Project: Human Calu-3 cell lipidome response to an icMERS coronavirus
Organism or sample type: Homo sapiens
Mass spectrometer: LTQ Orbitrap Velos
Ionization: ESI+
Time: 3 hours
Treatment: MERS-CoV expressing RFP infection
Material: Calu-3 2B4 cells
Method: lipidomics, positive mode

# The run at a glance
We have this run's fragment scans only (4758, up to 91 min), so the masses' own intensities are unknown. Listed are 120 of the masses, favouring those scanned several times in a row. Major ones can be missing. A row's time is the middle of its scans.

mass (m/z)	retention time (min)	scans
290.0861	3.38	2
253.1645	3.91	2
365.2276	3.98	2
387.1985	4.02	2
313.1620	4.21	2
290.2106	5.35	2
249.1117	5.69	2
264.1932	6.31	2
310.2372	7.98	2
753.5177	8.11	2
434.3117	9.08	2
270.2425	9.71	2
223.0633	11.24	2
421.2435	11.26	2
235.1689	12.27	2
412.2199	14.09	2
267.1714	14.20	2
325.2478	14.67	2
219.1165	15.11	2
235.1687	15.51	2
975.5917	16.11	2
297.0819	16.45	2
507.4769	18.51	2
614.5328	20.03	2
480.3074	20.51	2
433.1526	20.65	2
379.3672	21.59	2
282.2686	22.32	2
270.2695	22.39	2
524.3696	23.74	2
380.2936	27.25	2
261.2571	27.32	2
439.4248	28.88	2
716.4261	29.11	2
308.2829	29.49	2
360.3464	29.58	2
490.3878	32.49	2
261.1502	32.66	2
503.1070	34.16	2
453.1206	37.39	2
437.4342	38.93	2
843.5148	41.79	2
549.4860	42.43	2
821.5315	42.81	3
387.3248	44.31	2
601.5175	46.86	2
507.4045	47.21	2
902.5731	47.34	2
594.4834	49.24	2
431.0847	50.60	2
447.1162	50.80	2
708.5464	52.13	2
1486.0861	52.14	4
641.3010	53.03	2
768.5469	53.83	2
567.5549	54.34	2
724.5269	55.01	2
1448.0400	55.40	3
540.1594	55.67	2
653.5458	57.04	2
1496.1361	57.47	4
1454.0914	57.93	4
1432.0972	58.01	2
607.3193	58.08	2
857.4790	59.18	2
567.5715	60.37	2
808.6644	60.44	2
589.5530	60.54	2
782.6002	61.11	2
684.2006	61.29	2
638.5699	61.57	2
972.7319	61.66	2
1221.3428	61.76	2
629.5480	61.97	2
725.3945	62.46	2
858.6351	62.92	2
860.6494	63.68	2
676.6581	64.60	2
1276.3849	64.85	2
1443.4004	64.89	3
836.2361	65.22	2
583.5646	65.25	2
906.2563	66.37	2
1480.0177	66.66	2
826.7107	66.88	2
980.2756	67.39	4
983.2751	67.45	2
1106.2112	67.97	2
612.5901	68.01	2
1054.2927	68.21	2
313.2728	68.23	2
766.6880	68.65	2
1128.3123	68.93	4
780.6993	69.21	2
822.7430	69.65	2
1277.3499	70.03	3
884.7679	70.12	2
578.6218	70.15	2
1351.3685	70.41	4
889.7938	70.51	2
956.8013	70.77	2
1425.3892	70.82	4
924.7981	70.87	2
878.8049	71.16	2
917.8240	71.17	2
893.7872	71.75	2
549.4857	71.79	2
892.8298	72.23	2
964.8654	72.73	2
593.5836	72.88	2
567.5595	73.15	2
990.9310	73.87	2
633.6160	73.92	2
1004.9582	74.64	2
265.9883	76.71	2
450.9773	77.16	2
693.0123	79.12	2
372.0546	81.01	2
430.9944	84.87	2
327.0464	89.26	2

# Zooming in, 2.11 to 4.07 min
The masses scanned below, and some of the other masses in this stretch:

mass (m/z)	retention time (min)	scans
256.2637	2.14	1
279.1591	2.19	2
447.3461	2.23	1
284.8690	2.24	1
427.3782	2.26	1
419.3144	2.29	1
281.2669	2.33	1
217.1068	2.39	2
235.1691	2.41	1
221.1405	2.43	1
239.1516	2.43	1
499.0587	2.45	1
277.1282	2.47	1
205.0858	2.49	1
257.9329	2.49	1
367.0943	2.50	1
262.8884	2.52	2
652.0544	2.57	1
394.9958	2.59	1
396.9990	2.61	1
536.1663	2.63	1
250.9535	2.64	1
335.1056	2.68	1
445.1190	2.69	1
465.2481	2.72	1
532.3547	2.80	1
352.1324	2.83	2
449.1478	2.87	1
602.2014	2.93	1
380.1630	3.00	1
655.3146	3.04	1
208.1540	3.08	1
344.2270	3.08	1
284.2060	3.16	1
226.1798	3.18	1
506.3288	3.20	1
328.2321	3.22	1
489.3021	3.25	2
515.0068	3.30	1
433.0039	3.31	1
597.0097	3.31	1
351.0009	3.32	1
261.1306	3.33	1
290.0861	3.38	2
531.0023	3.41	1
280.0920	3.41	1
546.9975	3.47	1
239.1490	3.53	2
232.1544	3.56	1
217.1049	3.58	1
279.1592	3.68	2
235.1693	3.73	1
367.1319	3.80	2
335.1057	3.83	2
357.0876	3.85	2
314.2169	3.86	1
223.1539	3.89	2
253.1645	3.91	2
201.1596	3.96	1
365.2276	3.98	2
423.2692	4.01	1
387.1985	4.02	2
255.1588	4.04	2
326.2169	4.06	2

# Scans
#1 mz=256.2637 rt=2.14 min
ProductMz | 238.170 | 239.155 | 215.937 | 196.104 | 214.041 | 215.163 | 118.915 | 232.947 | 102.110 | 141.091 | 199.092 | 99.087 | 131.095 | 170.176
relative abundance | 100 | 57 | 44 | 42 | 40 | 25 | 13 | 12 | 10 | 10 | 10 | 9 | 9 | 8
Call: Tentative composition C16H34NO+. This scan alone may not settle the call. Much of the strong signal is not assigned to this ion.

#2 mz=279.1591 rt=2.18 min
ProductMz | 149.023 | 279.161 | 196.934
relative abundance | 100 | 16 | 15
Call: C16H23O4+; most likely C16H22O4 as [M+H]+. No structure assigned. Confidence 0.70. Class: Benzene and substituted derivatives. This scan alone may not settle the call.
Peak formulas, by exact mass: 279.161 C16H23O4+ (precursor) | 149.023 C8H5O3+
Ranked candidates for C16H22O4 [M+H]+: Dibutyl phthalate, CCCCOC(=O)c1ccccc1C(=O)OCCCC (0.22) | Diisobutyl phthalate, CC(C)COC(=O)c1ccccc1C(=O)OCC(C)C (0.05) | Octyl hydrogen phthalate, CCCCCCCCOC(=O)c1ccccc1C(=O)O (0.04) | not listed (0.69)

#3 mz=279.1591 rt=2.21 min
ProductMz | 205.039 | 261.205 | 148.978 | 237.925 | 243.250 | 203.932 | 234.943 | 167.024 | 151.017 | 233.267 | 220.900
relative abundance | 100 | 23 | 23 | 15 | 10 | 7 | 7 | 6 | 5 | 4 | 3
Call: Tentative composition C16H23O4+. This scan alone may not settle the call. Much of the strong signal is not assigned to this ion.

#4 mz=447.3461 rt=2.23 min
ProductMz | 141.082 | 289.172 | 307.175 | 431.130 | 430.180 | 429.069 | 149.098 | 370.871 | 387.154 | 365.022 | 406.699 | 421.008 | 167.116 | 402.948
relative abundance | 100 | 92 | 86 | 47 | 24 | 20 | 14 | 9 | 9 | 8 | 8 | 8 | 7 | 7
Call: Tentative composition C28H47O4+. This scan alone may not settle the call. Much of the strong signal is not assigned to this ion.

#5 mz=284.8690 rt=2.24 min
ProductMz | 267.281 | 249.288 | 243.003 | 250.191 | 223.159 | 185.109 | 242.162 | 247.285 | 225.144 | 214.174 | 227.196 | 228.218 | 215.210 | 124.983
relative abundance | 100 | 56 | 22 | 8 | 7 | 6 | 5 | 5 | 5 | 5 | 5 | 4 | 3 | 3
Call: Reads as inorganic or metal-containing ion. This scan alone may not settle the call. Confidence 0.74.

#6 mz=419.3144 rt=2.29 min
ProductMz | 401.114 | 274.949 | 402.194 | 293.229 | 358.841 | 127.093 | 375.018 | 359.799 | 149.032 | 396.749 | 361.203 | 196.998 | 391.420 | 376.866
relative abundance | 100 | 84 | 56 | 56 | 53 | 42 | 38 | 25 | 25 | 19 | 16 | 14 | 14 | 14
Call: Tentative composition C26H43O4+. Much of the strong signal is not assigned to this ion.

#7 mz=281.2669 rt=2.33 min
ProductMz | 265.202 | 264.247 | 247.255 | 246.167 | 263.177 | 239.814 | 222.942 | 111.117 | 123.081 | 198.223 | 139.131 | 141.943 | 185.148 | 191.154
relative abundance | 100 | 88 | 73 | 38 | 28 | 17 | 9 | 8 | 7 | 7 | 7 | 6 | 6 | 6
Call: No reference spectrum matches. No formula scored well.

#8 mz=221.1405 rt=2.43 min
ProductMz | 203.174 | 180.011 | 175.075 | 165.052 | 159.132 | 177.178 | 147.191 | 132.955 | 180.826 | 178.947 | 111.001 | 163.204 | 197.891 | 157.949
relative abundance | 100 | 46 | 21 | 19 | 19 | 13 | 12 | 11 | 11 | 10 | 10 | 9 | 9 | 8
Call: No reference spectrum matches. No formula scored well.

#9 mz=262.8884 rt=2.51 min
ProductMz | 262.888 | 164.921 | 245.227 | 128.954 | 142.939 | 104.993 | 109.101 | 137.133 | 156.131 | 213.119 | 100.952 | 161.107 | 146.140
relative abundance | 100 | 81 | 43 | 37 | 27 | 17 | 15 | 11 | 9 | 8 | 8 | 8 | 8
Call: Reads as inorganic or metal-containing ion. Confidence 0.80.

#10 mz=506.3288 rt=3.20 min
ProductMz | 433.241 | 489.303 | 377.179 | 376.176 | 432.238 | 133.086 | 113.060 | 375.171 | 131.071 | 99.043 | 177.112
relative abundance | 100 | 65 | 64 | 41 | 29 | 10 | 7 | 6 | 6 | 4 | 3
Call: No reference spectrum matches. Ranked ion formulas (unconfirmed): C29H48NO4S+ 0.65; C23H49NNaO9+ 0.35. If C29H48NO4S+: peaks explained: 489.303 C29H45O4S+, 433.241 C25H37O4S+, 377.179 C21H29O4S+, 131.071 C6H11O3+, 113.060 C6H9O2+. Mass differences fit NH3 to 489.303.

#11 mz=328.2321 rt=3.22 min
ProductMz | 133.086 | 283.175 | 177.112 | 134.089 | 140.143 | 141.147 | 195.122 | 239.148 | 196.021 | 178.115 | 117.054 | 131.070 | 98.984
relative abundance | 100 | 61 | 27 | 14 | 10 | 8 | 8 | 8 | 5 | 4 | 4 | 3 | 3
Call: C14H34NO7+; most likely C14H30O7 as [M+NH4]+. No structure assigned. Confidence 0.80. Class: Organooxygen compounds.
Peak formulas, by exact mass: 283.175 C12H27O7+ (C2H7N lost) | 239.148 C10H23O6+ (C4H11NO lost) | 195.122 C8H19O5+ | 177.112 C8H17O4+ | 133.086 C6H13O3+
Ranked candidates for C14H30O7 [M+NH4]+: CCOCCOCCOCCOCCOCCOCCO (0.47) | not listed (0.53)

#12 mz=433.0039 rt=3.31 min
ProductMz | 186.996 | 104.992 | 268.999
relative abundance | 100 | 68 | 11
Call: Likely salt cluster ion: C10H15O10Na6+. Confidence 0.87.

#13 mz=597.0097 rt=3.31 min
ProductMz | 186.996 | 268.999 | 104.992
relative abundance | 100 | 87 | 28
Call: Likely salt cluster ion: C14H21O14Na8+. Confidence 0.94.

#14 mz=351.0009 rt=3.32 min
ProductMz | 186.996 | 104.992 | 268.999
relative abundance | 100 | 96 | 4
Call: Likely salt cluster ion: C8H12O8Na5+. Confidence 0.97.

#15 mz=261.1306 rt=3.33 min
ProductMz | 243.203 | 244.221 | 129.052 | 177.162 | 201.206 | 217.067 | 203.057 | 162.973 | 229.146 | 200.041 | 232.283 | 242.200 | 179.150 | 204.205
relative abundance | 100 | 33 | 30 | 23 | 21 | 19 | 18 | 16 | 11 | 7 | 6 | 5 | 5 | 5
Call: Tentative composition C10H22NaO6+. Another ion of the same compound would help confirm this. Much of the strong signal is not assigned to this ion.

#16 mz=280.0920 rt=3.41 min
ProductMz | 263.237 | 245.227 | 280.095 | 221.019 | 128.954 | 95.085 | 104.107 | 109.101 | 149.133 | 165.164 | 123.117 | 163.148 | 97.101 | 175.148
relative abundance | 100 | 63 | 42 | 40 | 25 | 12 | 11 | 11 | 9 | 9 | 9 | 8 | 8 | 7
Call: The ion is C8H20NNaO6P+. This scan alone may not settle the call.

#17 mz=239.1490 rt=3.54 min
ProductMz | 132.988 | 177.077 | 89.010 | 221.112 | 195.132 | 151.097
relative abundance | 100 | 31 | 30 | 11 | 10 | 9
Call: The ion is C10H23O6+. This scan alone may not settle the call. Much of the strong signal is not assigned to this ion.

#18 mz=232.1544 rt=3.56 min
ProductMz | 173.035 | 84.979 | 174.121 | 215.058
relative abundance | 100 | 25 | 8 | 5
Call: Tentative composition C11H22NO4+. This scan alone may not settle the call. Much of the strong signal is not assigned to this ion.

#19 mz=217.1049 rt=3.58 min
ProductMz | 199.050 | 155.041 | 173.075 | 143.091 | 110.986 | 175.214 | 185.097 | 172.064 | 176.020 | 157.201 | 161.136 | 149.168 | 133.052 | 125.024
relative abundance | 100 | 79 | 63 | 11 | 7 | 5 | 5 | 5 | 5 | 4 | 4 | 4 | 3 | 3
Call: Tentative composition C9H14N4NaO+. This scan alone may not settle the call. Much of the strong signal is not assigned to this ion.

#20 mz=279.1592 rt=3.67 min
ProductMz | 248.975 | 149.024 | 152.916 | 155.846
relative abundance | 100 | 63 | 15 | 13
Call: Tentative composition C16H23O4+. This scan alone may not settle the call.

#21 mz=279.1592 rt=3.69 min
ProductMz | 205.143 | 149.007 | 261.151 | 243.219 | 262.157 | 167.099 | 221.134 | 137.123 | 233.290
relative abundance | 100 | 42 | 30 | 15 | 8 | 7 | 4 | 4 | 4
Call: Tentative composition C16H23O4+. This scan alone may not settle the call.

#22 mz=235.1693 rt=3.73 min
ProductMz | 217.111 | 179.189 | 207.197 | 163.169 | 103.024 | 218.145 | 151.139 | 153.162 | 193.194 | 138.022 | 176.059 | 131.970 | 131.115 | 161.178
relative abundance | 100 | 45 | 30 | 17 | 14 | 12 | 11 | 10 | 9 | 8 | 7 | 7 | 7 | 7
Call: Tentative composition C15H23O2+. This scan alone may not settle the call. Much of the strong signal is not assigned to this ion.

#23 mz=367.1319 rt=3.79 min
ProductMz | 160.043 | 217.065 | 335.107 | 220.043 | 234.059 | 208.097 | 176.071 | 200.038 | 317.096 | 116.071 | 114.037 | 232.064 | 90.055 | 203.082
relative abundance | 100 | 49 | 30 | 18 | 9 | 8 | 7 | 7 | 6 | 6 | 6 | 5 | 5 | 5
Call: [M+H]+ of C17H22N2O5S, probably COC(=O)C(NC(=O)Cc1ccccc1)C1NC(C(=O)O)C(C)(C)S1. Confidence 0.72. Class: Carboxylic acids and derivatives.
Peak formulas, by exact mass: 335.107 C16H19N2O4S+ (CH4O lost) | 317.096 C16H17N2O3S+ | 234.059 C12H12NO2S+ | 232.064 C9H14NO4S+ (*C(C(=O)OC)C1NC(C(=O)O)C(C)(C)S1) | 220.043 C11H10NO2S+ | 208.097 C11H14NO3+ (*C(NC(=O)Cc1ccccc1)C(=O)OC) | 203.082 C11H11N2O2+ | 200.038 C8H10NO3S+ | 176.071 C10H10NO2+ | 160.043 C6H10NO2S+ (*C1NC(C(=O)O)C(C)(C)S1) | 116.071 C5H10NO2+ | 114.037 C5H8NS+ | 90.055 C3H8NO2+
Ranked candidates for C17H22N2O5S [M+H]+: COC(=O)C(NC(=O)Cc1ccccc1)C1NC(C(=O)O)C(C)(C)S1 (0.72) | not listed (0.28)

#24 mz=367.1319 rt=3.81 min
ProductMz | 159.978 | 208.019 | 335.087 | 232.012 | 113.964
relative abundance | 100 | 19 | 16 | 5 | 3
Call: The ion is C17H23N2O5S+. This scan alone may not settle the call. Much of the strong signal is not assigned to this ion.

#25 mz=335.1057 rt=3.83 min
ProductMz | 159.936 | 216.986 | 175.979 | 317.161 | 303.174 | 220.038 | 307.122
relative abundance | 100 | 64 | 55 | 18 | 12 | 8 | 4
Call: The ion is C16H19N2O4S+. This scan alone may not settle the call. Much of the strong signal is not assigned to this ion.

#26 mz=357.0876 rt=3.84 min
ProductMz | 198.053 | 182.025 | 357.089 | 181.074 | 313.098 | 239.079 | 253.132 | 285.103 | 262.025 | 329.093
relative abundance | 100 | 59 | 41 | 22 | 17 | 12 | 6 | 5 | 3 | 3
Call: [M+Na]+ of C16H18N2O4S; probably Penicillin G, CC1(C)SC2C(NC(=O)Cc3ccccc3)C(=O)N2C1C(=O)O or a near isomer. Confidence 0.89. Class: Peptidomimetics.
Peak formulas, by exact mass: 357.089 C16H18N2NaO4S+ (precursor) | 313.098 C15H18N2NaO2S+ (CO2 lost) | 285.103 C14H18N2NaOS+ (C2O3 lost) | 253.132 C14H18N2NaO+ | 239.079 C12H12N2NaO2+ | 198.053 C10H9NNaO2+ | 182.025 C6H9NNaO2S+ | 181.074 C10H10N2Na+

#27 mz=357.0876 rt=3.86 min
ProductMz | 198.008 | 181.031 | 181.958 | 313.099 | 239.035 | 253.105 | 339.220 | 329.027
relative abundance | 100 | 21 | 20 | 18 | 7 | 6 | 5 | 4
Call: [M+Na]+ of C16H18N2O4S; probably Penicillin G, CC1(C)SC2C(NC(=O)Cc3ccccc3)C(=O)N2C1C(=O)O or a near isomer. Confidence 0.83. Class: Peptidomimetics. This scan alone may not settle the call.
Peak formulas, by exact mass: 313.099 C15H18N2NaO2S+ (CO2 lost) | 239.035 C9H12NaO4S+

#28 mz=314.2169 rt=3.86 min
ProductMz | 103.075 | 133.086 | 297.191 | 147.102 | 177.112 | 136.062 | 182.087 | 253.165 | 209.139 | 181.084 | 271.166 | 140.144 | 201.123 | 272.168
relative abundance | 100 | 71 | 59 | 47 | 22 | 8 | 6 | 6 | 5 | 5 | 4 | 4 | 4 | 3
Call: [M+NH4]+ of C13H28O7; best candidate, uncertain: hexaethylene glycol monomethyl ether, COCCOCCOCCOCCOCCOCCO. Confidence 0.67.
Peak formulas, by exact mass: 297.191 C13H29O7+ (NH3 lost) | 253.165 C11H25O6+ (C2H7NO lost) | 209.139 C9H21O5+ | 147.102 C7H15O3+ | 133.086 C6H13O3+ | 103.075 C5H11O2+
Ranked candidates for C13H28O7 [M+NH4]+: hexaethylene glycol monomethyl ether, COCCOCCOCCOCCOCCOCCO (0.67) | not listed (0.33)

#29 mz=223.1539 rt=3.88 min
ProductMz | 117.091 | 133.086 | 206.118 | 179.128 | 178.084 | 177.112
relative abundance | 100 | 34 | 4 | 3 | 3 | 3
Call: [M+H]+ of C10H22O5; best candidate, uncertain: 3,6,9,12-Tetraoxatetradecan-1-ol, CCOCCOCCOCCOCCO. Confidence 0.68. Class: Organooxygen compounds.
Peak formulas, by exact mass: 133.086 C6H13O3+ (C4H10O2 lost) | 117.091 C6H13O2+
Ranked candidates for C10H22O5 [M+H]+: 3,6,9,12-Tetraoxatetradecan-1-ol, CCOCCOCCOCCOCCO (0.68) | not listed (0.32)

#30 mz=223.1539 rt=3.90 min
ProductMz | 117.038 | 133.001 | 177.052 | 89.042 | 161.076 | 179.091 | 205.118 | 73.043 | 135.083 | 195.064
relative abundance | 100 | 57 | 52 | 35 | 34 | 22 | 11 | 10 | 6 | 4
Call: The ion is C10H23O5+. This scan alone may not settle the call. Much of the strong signal is not assigned to this ion.

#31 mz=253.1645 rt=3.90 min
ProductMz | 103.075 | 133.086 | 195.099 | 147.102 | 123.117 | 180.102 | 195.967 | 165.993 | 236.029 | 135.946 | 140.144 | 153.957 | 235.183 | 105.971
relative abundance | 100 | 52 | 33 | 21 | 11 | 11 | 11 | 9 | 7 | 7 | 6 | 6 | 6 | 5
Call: [M+H]+ of C11H24O6; best candidate, uncertain: 2,5,8,11,14-Pentaoxahexadecan-16-ol, COCCOCCOCCOCCOCCO. Confidence 0.60.
Peak formulas, by exact mass: 147.102 C7H15O3+ | 133.086 C6H13O3+ | 123.117 C9H15+ | 103.075 C5H11O2+
Ranked candidates for C11H24O6 [M+H]+: 2,5,8,11,14-Pentaoxahexadecan-16-ol, COCCOCCOCCOCCOCCO (0.60) | not listed (0.40)

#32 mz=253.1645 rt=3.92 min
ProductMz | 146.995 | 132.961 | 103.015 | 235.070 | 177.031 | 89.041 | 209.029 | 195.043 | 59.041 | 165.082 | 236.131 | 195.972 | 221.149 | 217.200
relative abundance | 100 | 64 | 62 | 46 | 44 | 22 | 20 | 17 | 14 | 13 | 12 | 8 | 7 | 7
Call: The ion is C11H25O6+. This scan alone may not settle the call. Much of the strong signal is not assigned to this ion.

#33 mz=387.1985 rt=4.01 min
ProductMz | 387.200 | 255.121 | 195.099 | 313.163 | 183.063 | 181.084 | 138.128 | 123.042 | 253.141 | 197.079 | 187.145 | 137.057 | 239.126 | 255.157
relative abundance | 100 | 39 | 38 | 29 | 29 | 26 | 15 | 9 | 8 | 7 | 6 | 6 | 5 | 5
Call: C17H32NaO8+; most likely C17H32O8 as [M+Na]+. No structure assigned. Confidence 0.84.
Peak formulas, by exact mass: 387.200 C17H32NaO8+ (precursor) | 313.163 C14H26NaO6+ (C3H6O2 lost) | 255.157 C12H24NaO4+ | 255.121 C11H20NaO5+ | 253.141 C12H22NaO4+ | 239.126 C11H20NaO4+ | 197.079 C8H14NaO4+ | 195.099 C9H16NaO3+ | 183.063 C7H12NaO4+ | 181.084 C8H14NaO3+ | 137.057 C6H10NaO2+ | 123.042 C5H8NaO2+

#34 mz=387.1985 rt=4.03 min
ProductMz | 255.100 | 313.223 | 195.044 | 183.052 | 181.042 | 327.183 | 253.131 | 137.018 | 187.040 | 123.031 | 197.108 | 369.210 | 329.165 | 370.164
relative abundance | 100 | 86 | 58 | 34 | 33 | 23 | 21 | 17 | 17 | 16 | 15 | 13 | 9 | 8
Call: Tentative composition C17H32NaO8+. This scan alone may not settle the call. Much of the strong signal is not assigned to this ion.

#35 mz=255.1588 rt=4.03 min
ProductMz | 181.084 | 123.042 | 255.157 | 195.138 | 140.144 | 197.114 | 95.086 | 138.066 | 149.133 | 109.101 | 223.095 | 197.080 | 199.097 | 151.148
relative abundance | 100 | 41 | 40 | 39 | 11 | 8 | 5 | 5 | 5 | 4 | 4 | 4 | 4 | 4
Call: Tentative composition C12H24NaO4+. Confidence 0.69.
Peak formulas, by exact mass: 255.157 C12H24NaO4+ (precursor) | 197.114 C9H18NaO3+ (C3H6O lost) | 195.138 C12H19O2+ | 181.084 C8H14NaO3+ (C4H10O lost) | 149.133 C11H17+ | 123.042 C5H8NaO2+ | 109.101 C8H13+ | 95.086 C7H11+

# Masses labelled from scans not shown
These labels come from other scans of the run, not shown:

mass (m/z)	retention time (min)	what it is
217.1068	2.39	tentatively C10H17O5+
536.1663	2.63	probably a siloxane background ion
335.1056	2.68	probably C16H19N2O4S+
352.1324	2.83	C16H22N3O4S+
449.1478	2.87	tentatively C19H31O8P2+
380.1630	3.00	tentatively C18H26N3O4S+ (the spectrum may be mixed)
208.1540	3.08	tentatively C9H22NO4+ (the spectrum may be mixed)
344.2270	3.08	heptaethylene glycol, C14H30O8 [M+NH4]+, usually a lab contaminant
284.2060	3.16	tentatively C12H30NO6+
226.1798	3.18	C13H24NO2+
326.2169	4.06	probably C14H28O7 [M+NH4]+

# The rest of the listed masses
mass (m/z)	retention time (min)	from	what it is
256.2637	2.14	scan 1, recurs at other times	tentatively C16H34NO+ (the spectrum may be mixed) (perhaps background, or a peak's tail)
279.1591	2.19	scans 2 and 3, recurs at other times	probably C16H22O4 [M+H]+ (perhaps background, or a peak's tail)
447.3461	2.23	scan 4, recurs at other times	tentatively C28H47O4+ (the spectrum may be mixed) (perhaps background, or a peak's tail)
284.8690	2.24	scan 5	probably an inorganic or metal-containing ion
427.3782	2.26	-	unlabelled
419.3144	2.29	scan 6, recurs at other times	tentatively C26H43O4+ (the spectrum may be mixed) (perhaps background, or a peak's tail)
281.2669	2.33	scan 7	unlabelled
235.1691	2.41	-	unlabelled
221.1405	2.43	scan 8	unlabelled
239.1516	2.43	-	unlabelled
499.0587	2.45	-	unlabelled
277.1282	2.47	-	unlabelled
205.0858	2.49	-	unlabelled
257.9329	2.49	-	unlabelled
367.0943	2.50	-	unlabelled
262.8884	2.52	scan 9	probably an inorganic or metal-containing ion
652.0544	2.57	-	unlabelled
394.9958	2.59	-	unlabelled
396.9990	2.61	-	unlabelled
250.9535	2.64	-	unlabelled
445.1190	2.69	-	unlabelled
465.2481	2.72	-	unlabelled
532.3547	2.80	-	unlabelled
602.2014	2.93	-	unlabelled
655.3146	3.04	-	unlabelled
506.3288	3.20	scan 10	unlabelled
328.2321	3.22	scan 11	probably C14H30O7 [M+NH4]+
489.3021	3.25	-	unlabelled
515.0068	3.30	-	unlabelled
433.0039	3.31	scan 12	probably a salt cluster ion
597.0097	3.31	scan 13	probably a salt cluster ion
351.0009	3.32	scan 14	probably a salt cluster ion
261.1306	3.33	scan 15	tentatively C10H22NaO6+ (the spectrum may be mixed)
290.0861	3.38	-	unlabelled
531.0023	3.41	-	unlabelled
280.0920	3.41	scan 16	probably C8H20NNaO6P+
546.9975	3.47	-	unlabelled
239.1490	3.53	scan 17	probably C10H23O6+ (the spectrum may be mixed)
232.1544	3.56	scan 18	tentatively C11H22NO4+ (the spectrum may be mixed)
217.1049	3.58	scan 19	tentatively C9H14N4NaO+ (the spectrum may be mixed)
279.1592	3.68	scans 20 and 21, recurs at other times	tentatively C16H23O4+ (perhaps background, or a peak's tail)
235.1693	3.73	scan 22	tentatively C15H23O2+ (the spectrum may be mixed)
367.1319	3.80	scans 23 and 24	likely COC(=O)C(NC(=O)Cc1ccccc1)C1NC(C(=O)O)C(C)(C)S1, C17H22N2O5S [M+H]+
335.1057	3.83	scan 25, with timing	probably [M+H]+ of the molecule that gives 357.0876 (likely Penicillin G or an isomer)
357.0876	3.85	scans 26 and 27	likely Penicillin G or an isomer, C16H18N2O4S [M+Na]+
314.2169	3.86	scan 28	tentatively hexaethylene glycol monomethyl ether, C13H28O7 [M+NH4]+, usually a lab contaminant
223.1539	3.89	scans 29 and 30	tentatively 3,6,9,12-Tetraoxatetradecan-1-ol, C10H22O5 [M+H]+, usually a lab contaminant
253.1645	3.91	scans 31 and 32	tentatively 2,5,8,11,14-Pentaoxahexadecan-16-ol, C11H24O6 [M+H]+, usually a lab contaminant
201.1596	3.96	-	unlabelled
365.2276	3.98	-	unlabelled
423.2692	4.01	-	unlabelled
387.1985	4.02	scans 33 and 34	probably C17H32O8 [M+Na]+
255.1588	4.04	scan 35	tentatively C12H24NaO4+

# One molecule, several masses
- At 3.85 min, 2 masses probably come from one molecule, likely Penicillin G or an isomer (C16H18N2O4S): 357.0876 [M+Na]+ and 335.1057 [M+H]+.